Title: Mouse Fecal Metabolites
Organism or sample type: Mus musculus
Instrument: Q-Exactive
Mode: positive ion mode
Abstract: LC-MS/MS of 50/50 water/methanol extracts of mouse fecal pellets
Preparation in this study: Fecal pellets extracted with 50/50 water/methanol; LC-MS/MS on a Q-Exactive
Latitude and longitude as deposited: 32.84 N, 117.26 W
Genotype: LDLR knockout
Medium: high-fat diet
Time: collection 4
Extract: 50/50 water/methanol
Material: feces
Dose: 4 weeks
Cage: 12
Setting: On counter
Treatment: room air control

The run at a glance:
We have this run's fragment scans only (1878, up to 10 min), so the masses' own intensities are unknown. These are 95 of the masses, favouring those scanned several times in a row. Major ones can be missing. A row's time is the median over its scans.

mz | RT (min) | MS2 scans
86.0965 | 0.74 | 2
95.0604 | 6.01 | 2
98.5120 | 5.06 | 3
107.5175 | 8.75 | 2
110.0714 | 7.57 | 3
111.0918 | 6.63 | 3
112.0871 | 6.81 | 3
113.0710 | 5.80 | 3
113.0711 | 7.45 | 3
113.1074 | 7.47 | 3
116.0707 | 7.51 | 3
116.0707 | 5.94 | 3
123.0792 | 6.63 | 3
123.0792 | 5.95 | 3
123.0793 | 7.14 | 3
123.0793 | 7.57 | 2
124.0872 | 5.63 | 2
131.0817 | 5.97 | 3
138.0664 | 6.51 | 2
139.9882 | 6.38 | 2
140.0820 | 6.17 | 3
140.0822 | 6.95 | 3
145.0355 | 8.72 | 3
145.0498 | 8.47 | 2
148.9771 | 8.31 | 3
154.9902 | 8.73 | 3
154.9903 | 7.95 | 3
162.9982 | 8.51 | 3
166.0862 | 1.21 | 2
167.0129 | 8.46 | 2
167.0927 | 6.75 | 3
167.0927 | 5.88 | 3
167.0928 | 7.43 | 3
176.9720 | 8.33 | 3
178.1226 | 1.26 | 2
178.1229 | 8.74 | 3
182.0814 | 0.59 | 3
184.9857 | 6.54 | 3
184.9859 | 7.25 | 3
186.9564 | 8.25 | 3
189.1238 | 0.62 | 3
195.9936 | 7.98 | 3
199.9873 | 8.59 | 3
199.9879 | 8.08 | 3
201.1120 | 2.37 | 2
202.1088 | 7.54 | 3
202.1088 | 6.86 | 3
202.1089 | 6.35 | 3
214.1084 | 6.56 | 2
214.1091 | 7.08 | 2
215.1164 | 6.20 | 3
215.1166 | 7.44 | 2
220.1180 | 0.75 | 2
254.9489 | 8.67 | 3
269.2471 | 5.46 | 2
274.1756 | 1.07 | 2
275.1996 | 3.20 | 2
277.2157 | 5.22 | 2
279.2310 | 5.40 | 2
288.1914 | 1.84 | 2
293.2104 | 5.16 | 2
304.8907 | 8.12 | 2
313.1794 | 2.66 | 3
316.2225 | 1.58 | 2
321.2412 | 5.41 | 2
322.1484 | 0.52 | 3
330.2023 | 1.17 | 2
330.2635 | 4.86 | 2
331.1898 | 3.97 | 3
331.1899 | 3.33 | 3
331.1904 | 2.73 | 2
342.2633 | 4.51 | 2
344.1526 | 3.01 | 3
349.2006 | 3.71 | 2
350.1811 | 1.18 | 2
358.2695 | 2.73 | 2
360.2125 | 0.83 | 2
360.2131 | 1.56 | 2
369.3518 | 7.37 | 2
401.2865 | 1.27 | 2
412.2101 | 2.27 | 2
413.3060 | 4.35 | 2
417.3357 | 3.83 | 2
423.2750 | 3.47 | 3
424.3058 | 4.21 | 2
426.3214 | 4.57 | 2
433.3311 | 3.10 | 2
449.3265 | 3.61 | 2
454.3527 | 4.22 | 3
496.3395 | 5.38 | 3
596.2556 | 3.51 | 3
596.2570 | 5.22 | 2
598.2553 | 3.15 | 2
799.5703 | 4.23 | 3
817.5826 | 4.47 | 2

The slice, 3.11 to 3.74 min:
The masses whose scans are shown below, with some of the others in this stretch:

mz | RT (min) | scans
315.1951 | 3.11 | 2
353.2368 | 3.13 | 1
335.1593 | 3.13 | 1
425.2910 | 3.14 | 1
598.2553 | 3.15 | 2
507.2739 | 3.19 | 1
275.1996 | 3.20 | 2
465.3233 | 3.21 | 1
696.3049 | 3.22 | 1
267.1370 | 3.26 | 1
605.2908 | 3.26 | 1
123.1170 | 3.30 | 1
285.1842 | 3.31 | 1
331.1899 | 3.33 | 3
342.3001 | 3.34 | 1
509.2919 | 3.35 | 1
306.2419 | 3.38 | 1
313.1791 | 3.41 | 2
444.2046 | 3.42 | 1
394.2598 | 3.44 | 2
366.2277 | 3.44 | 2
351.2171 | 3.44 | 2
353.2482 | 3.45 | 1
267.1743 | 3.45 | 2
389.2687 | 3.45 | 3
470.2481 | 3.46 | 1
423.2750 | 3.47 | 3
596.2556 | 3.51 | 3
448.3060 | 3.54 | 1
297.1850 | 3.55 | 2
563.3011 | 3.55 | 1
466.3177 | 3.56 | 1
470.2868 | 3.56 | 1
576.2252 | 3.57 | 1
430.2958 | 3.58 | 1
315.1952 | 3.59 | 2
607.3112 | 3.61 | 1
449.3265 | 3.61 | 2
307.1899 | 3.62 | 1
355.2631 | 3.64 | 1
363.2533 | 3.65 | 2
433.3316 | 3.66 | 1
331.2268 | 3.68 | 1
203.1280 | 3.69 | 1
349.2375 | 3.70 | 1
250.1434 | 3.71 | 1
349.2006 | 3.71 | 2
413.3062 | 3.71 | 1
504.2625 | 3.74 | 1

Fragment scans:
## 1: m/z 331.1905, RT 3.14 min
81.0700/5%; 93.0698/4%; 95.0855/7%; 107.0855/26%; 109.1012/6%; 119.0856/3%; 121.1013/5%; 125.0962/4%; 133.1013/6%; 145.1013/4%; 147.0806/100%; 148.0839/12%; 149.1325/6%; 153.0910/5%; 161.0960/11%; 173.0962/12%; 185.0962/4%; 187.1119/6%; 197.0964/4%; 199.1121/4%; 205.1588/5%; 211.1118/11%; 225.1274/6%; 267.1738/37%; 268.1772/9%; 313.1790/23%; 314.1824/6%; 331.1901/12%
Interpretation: The ion is C20H27O4+.

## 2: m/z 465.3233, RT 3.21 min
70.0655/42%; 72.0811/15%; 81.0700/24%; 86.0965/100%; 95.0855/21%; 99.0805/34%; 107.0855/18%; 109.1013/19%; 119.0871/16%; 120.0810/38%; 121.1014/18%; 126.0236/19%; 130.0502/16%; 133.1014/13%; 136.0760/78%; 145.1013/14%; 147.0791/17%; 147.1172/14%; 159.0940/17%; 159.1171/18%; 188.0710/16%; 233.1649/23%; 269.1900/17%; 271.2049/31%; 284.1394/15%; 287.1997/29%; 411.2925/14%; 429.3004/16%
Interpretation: Neutral losses: 2 H2O to 429.3004, 3 H2O to 411.2925. Small ions: 120.0810 C8H10N+, 95.0855 C7H11+, 86.0965 C5H12N+, 81.0700 C6H9+, 70.0655 C4H8N+.

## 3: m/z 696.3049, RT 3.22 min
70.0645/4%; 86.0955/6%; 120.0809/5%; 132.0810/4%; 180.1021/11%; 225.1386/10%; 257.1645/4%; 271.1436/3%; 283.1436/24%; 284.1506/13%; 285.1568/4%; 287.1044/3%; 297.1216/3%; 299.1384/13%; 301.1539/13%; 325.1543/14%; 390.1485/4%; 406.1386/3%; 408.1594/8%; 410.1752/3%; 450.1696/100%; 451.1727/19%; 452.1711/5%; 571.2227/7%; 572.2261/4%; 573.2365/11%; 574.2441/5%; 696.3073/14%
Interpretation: Fragments: 180.1021 C10H14NO2+, 120.0809 C8H10N+, 86.0955 C5H12N+. Likely formula C35H45N5O8S ([M+H]+, ion C35H46N5O8S+). Class: Tetrapyrroles and derivatives.

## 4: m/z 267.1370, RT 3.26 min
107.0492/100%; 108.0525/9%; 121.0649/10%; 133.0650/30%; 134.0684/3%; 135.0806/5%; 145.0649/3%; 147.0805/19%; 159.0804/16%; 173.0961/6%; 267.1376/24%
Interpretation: Assigned product ions: 159.0804 C11H11O+, 147.0805 C10H11O+, 133.0650 C9H9O+, 107.0492 C7H7O+. Likely formula C18H18O2 ([M+H]+, ion C18H19O2+).
Chance of each structure for C18H18O2 [M+H]+: 4b,5,6,10b,11,12-hexahydrochrysene-2,8-diol, Oc1ccc2c(c1)CCC1c3ccc(O)cc3CCC21 (8%) | Oc1ccc2c(c1)CCC1(C2)Cc2ccc(O)cc2C1 (5%) | Oc1ccc2c(c1)CC1(CC2)Cc2ccc(O)cc2C1 (4%) | other (83%)

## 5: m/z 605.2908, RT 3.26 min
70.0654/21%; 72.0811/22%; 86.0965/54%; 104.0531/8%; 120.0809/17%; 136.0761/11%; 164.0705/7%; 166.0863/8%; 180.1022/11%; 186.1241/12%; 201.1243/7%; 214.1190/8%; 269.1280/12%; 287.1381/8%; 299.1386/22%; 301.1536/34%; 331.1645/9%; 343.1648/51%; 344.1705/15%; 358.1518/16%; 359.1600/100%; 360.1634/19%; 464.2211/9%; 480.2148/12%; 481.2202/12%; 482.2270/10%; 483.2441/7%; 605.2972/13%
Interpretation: Small ions: 120.0809 C8H10N+, 86.0965 C5H12N+, 72.0811 C4H10N+, 70.0654 C4H8N+.

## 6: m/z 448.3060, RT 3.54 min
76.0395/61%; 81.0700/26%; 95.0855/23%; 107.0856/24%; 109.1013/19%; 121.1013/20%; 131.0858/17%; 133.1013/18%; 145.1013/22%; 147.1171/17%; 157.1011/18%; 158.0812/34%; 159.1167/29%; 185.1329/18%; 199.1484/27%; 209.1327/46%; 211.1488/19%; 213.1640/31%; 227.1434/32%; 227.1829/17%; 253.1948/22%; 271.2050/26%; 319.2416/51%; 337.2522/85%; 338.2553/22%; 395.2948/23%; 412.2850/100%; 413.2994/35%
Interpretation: Fragments: 412.2850 C26H38NO3+, 337.2522 C24H33O+, 319.2416 C24H31+, 76.0395 C2H6NO2+. The ion is C26H42NO5+. Class: Steroids and steroid derivatives.

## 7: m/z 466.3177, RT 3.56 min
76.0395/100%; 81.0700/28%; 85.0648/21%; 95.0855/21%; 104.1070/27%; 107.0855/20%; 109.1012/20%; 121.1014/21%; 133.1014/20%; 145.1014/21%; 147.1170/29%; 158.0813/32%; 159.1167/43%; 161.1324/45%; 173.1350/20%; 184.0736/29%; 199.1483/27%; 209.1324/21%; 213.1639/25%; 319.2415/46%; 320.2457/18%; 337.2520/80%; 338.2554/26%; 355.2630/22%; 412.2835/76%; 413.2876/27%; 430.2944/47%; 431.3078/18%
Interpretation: Assigned ions: 337.2520 C24H33O+, 76.0395 C2H6NO2+. Tentatively glycohyocholic acid, CC(CCC(=O)NCC(=O)O)C1CCC2C3C(O)C(O)C4CC(O)CCC4(C)C3CCC12C (C26H43NO6, [M+H]+). Class: Steroids and steroid derivatives.
Chance of each structure for C26H43NO6 [M+H]+: glycohyocholic acid, CC(CCC(=O)NCC(=O)O)C1CCC2C3C(O)C(O)C4CC(O)CCC4(C)C3CCC12C (66%) | other (34%)

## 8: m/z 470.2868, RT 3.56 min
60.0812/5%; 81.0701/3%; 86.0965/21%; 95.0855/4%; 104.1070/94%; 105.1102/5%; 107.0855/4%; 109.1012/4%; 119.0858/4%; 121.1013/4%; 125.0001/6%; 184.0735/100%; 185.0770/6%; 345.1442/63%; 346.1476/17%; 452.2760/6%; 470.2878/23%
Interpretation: Fragments: 452.2760 C21H43NO7P+, 184.0735 C5H15NO4P+, 125.0001 C2H6O4P+, 104.1070 C5H14NO+, 86.0965 C5H12N+, 60.0812 C3H10N+. A weak lead: LPC 13:0;O, C21H44NO8P, [M+H]+.

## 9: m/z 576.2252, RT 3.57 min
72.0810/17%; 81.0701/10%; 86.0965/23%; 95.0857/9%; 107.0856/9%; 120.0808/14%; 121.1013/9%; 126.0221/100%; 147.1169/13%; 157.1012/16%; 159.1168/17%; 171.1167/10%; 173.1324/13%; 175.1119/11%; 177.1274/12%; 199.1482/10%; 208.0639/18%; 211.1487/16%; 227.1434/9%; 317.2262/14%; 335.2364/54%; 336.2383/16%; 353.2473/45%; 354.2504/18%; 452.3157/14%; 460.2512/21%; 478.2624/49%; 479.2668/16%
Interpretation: Peaks explained: 478.2624 C26H40NO5S+, 335.2364 C24H31O+, 126.0221 C2H8NO3S+. Best ion formula, uncertain: C26H42NO9S2+. Class: Steroids and steroid derivatives.

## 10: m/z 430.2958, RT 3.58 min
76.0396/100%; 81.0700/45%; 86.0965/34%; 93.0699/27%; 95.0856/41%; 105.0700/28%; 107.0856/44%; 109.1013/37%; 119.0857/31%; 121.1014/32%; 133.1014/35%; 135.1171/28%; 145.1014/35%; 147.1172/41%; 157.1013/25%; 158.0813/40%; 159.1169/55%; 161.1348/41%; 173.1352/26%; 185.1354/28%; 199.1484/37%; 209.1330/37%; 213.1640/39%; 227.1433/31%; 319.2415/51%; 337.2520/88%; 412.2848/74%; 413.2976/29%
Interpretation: Comes out with scan 7, and together they fit one molecule, C26H43NO6, as [M+H]+ there and [M+H-2H2O]+ here. That would make the ion C26H40NO4+.

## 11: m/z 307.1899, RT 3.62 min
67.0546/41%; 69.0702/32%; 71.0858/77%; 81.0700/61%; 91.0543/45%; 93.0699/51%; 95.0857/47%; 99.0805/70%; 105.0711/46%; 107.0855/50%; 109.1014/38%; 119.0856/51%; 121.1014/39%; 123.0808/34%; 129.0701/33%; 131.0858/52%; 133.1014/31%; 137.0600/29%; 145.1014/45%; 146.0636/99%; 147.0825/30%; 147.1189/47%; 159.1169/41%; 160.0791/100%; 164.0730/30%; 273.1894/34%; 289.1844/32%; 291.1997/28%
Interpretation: Peaks explained: 131.0858 C10H11+, 99.0805 C6H11O+, 81.0700 C6H9+, 71.0858 C5H11+. Best ion formula, uncertain: C18H27O4+.

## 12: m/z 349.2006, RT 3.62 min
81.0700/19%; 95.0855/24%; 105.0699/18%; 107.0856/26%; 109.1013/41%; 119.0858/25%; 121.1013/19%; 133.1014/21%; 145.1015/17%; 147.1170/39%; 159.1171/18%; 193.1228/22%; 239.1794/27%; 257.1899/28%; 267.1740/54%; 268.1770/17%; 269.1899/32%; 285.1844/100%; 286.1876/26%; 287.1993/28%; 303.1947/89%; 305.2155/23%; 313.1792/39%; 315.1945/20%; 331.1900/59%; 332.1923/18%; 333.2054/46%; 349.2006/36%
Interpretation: Fragment formulas: 331.1900 C20H27O4+, 303.1947 C19H27O3+, 285.1844 C19H25O2+. The ion is C20H29O5+.

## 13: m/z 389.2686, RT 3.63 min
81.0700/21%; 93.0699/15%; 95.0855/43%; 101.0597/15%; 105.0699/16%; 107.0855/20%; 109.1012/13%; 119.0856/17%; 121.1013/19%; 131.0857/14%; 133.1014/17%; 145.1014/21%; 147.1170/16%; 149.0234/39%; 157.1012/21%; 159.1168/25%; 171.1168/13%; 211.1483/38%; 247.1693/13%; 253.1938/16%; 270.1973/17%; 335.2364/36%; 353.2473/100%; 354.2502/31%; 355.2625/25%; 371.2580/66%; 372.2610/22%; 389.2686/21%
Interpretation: Peaks explained: 371.2580 C24H35O3+, 353.2473 C24H33O2+, 95.0855 C7H11+. The ion is C24H37O4+. Class: Steroids and steroid derivatives.

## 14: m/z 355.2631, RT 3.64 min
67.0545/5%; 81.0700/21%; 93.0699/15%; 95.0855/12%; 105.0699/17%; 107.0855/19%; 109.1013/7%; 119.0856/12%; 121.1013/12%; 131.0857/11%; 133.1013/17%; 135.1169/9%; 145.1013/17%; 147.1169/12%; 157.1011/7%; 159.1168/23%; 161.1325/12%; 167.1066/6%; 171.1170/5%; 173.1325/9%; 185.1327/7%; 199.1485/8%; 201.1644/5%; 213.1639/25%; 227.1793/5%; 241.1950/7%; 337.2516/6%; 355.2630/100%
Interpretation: Assigned product ions: 213.1639 C16H21+, 159.1168 C12H15+, 133.1013 C10H13+, 107.0855 C8H11+, 105.0699 C8H9+, 81.0700 C6H9+. The ion is C24H35O2+. Class: Steroids and steroid derivatives.

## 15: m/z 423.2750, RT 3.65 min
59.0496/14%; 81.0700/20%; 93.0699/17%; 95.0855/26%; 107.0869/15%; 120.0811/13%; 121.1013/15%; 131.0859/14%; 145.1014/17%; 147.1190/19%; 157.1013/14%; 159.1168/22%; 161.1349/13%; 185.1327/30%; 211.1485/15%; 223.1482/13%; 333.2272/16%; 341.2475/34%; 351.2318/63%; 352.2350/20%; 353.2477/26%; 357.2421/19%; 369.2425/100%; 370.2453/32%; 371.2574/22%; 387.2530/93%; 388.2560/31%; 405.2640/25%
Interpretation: Fragments: 387.2530 C24H35O4+, 369.2425 C24H33O3+. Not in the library, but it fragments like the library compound (CC(CCC(=O)O)C1CCC2C3C(=O)C(O)C4CC(O)CCC4(C)C3CCC12C) offset by +15.9949 = +O. Formula C24H38O6, [M+H]+. Treat the relationship as a lead only.

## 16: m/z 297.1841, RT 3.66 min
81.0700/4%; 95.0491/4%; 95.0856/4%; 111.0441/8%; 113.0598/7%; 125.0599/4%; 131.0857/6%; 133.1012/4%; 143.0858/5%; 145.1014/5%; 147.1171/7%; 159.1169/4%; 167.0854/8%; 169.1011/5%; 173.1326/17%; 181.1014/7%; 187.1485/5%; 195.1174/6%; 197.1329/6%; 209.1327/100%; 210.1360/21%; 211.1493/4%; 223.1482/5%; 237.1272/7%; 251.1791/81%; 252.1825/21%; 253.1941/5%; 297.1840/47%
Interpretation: Fragments: 251.1791 C19H23+, 209.1327 C16H17+, 181.1014 C14H13+, 173.1326 C13H17+, 167.0854 C13H11+, 111.0441 C6H7O2+. Likely formula C20H24O2 ([M+H]+, ion C20H25O2+).
Chance of each structure for C20H24O2 [M+H]+: CC(C)c1ccc2c(c1)CCC1C3=C(CCC21C)C(=O)OC3 (44%) | other (56%)

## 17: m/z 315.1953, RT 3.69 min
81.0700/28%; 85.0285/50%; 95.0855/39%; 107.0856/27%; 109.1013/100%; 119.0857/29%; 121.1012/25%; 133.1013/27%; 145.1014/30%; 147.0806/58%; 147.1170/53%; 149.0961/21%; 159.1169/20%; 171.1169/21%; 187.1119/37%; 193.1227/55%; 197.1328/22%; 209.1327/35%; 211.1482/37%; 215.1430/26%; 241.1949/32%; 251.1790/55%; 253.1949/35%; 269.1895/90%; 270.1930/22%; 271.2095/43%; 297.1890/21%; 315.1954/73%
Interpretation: Assigned ions: 269.1895 C19H25O+, 109.1013 C8H13+. Likely formula C20H26O3 ([M+H]+, ion C20H27O3+). Class: Prenol lipids.

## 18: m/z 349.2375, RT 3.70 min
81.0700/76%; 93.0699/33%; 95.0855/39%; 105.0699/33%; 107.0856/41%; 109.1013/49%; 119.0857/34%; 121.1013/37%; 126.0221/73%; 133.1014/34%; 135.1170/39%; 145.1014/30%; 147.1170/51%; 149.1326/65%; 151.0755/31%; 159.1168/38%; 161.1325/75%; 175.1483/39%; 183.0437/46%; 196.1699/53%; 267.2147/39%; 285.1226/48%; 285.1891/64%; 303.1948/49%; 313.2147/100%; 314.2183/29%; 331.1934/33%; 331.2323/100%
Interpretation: Fragments: 313.2147 C21H29O2+, 161.1325 C12H17+, 149.1326 C11H17+, 81.0700 C6H9+. The ion is C21H33O4+.

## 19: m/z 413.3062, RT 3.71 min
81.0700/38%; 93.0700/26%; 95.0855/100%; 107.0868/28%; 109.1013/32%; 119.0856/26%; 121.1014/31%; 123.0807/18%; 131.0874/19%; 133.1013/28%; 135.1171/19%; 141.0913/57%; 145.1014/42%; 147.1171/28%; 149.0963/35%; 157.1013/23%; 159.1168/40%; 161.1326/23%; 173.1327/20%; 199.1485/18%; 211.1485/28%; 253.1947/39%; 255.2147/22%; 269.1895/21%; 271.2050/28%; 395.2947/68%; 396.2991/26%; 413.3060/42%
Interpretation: Fragment formulas: 395.2947 C27H39O2+, 95.0855 C7H11+. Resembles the [M+H-H2O]+ spectrum of 9-acetyl-17-hydroxy-10,14-dimethyl-20-oxahexacyclo[11.9.0.0<2,10>.0<4,9>.0<14, 19>.0<19,21>]docosane (CC(=O)C12CCCCC1CC1C3CC4OC45CC(O)CCC5(C)C3CCC12C, m/z 369.2788); the precursor differs by +C2H4O. Ion formula C27H41O3+. Treat the relationship as a lead only.

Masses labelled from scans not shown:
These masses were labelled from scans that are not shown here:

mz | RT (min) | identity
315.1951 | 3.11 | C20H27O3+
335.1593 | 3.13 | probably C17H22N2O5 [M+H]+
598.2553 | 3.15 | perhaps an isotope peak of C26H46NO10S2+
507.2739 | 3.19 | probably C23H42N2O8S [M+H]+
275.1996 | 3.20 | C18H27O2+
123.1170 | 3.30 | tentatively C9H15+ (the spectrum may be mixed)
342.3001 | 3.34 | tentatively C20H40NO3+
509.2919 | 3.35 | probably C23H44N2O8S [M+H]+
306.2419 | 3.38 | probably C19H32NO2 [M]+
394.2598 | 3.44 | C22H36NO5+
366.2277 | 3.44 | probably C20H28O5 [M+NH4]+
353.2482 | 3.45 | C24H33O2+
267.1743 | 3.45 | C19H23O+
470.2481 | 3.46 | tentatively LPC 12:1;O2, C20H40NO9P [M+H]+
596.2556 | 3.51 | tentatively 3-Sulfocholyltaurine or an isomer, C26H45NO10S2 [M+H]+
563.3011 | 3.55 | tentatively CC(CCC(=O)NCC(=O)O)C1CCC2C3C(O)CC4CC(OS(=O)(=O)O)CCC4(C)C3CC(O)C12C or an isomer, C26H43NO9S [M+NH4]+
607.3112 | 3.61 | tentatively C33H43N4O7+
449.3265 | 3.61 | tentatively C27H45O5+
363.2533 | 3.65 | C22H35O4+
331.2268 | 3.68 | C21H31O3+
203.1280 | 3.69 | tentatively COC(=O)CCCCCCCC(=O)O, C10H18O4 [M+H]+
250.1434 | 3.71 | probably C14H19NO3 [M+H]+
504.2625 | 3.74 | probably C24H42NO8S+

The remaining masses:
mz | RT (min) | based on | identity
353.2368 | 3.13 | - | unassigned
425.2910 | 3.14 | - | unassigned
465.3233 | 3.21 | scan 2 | unassigned
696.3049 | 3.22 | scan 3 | probably C35H45N5O8S [M+H]+
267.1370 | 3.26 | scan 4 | probably C18H18O2 [M+H]+
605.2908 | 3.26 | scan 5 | unassigned
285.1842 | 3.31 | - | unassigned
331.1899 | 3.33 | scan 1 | C20H27O4+
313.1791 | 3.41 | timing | probably [M+H-2H2O]+ of the molecule that gives 366.2277 (C20H28O5)
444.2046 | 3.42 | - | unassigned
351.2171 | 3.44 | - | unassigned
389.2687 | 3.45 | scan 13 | C24H37O4+
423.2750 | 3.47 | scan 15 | probably C24H38O6 [M+H]+
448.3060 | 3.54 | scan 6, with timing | probably [M+H-H2O]+ of the molecule that gives 466.3177 (tentatively glycohyocholic acid)
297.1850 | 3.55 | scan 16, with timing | probably [M+H-H2O]+ of the molecule that gives 315.1952 (C20H26O3)
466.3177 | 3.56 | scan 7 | tentatively glycohyocholic acid, C26H43NO6 [M+H]+
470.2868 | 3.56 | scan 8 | tentatively LPC 13:0;O, C21H44NO8P [M+H]+
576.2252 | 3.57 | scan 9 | tentatively C26H42NO9S2+
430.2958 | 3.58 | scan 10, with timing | probably [M+H-2H2O]+ of the molecule that gives 466.3177 (tentatively glycohyocholic acid)
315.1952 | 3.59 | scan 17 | probably C20H26O3 [M+H]+
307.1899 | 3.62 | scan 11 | tentatively C18H27O4+
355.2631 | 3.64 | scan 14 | C24H35O2+
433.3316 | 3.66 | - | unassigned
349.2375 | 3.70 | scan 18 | C21H33O4+
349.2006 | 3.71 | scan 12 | C20H29O5+
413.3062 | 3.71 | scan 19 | C27H41O3+

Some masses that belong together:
- At 3.44 min, 2 masses probably come from one molecule, C20H28O5: 366.2277 [M+NH4]+ and 313.1791 [M+H-2H2O]+.
- At 3.56 min, 3 masses probably come from one molecule, tentatively glycohyocholic acid (C26H43NO6): 466.3177 [M+H]+, 448.3060 [M+H-H2O]+ and 430.2958 [M+H-2H2O]+.
- At 3.59 min, 2 masses probably come from one molecule, C20H26O3: 315.1952 [M+H]+ and 297.1850 [M+H-H2O]+.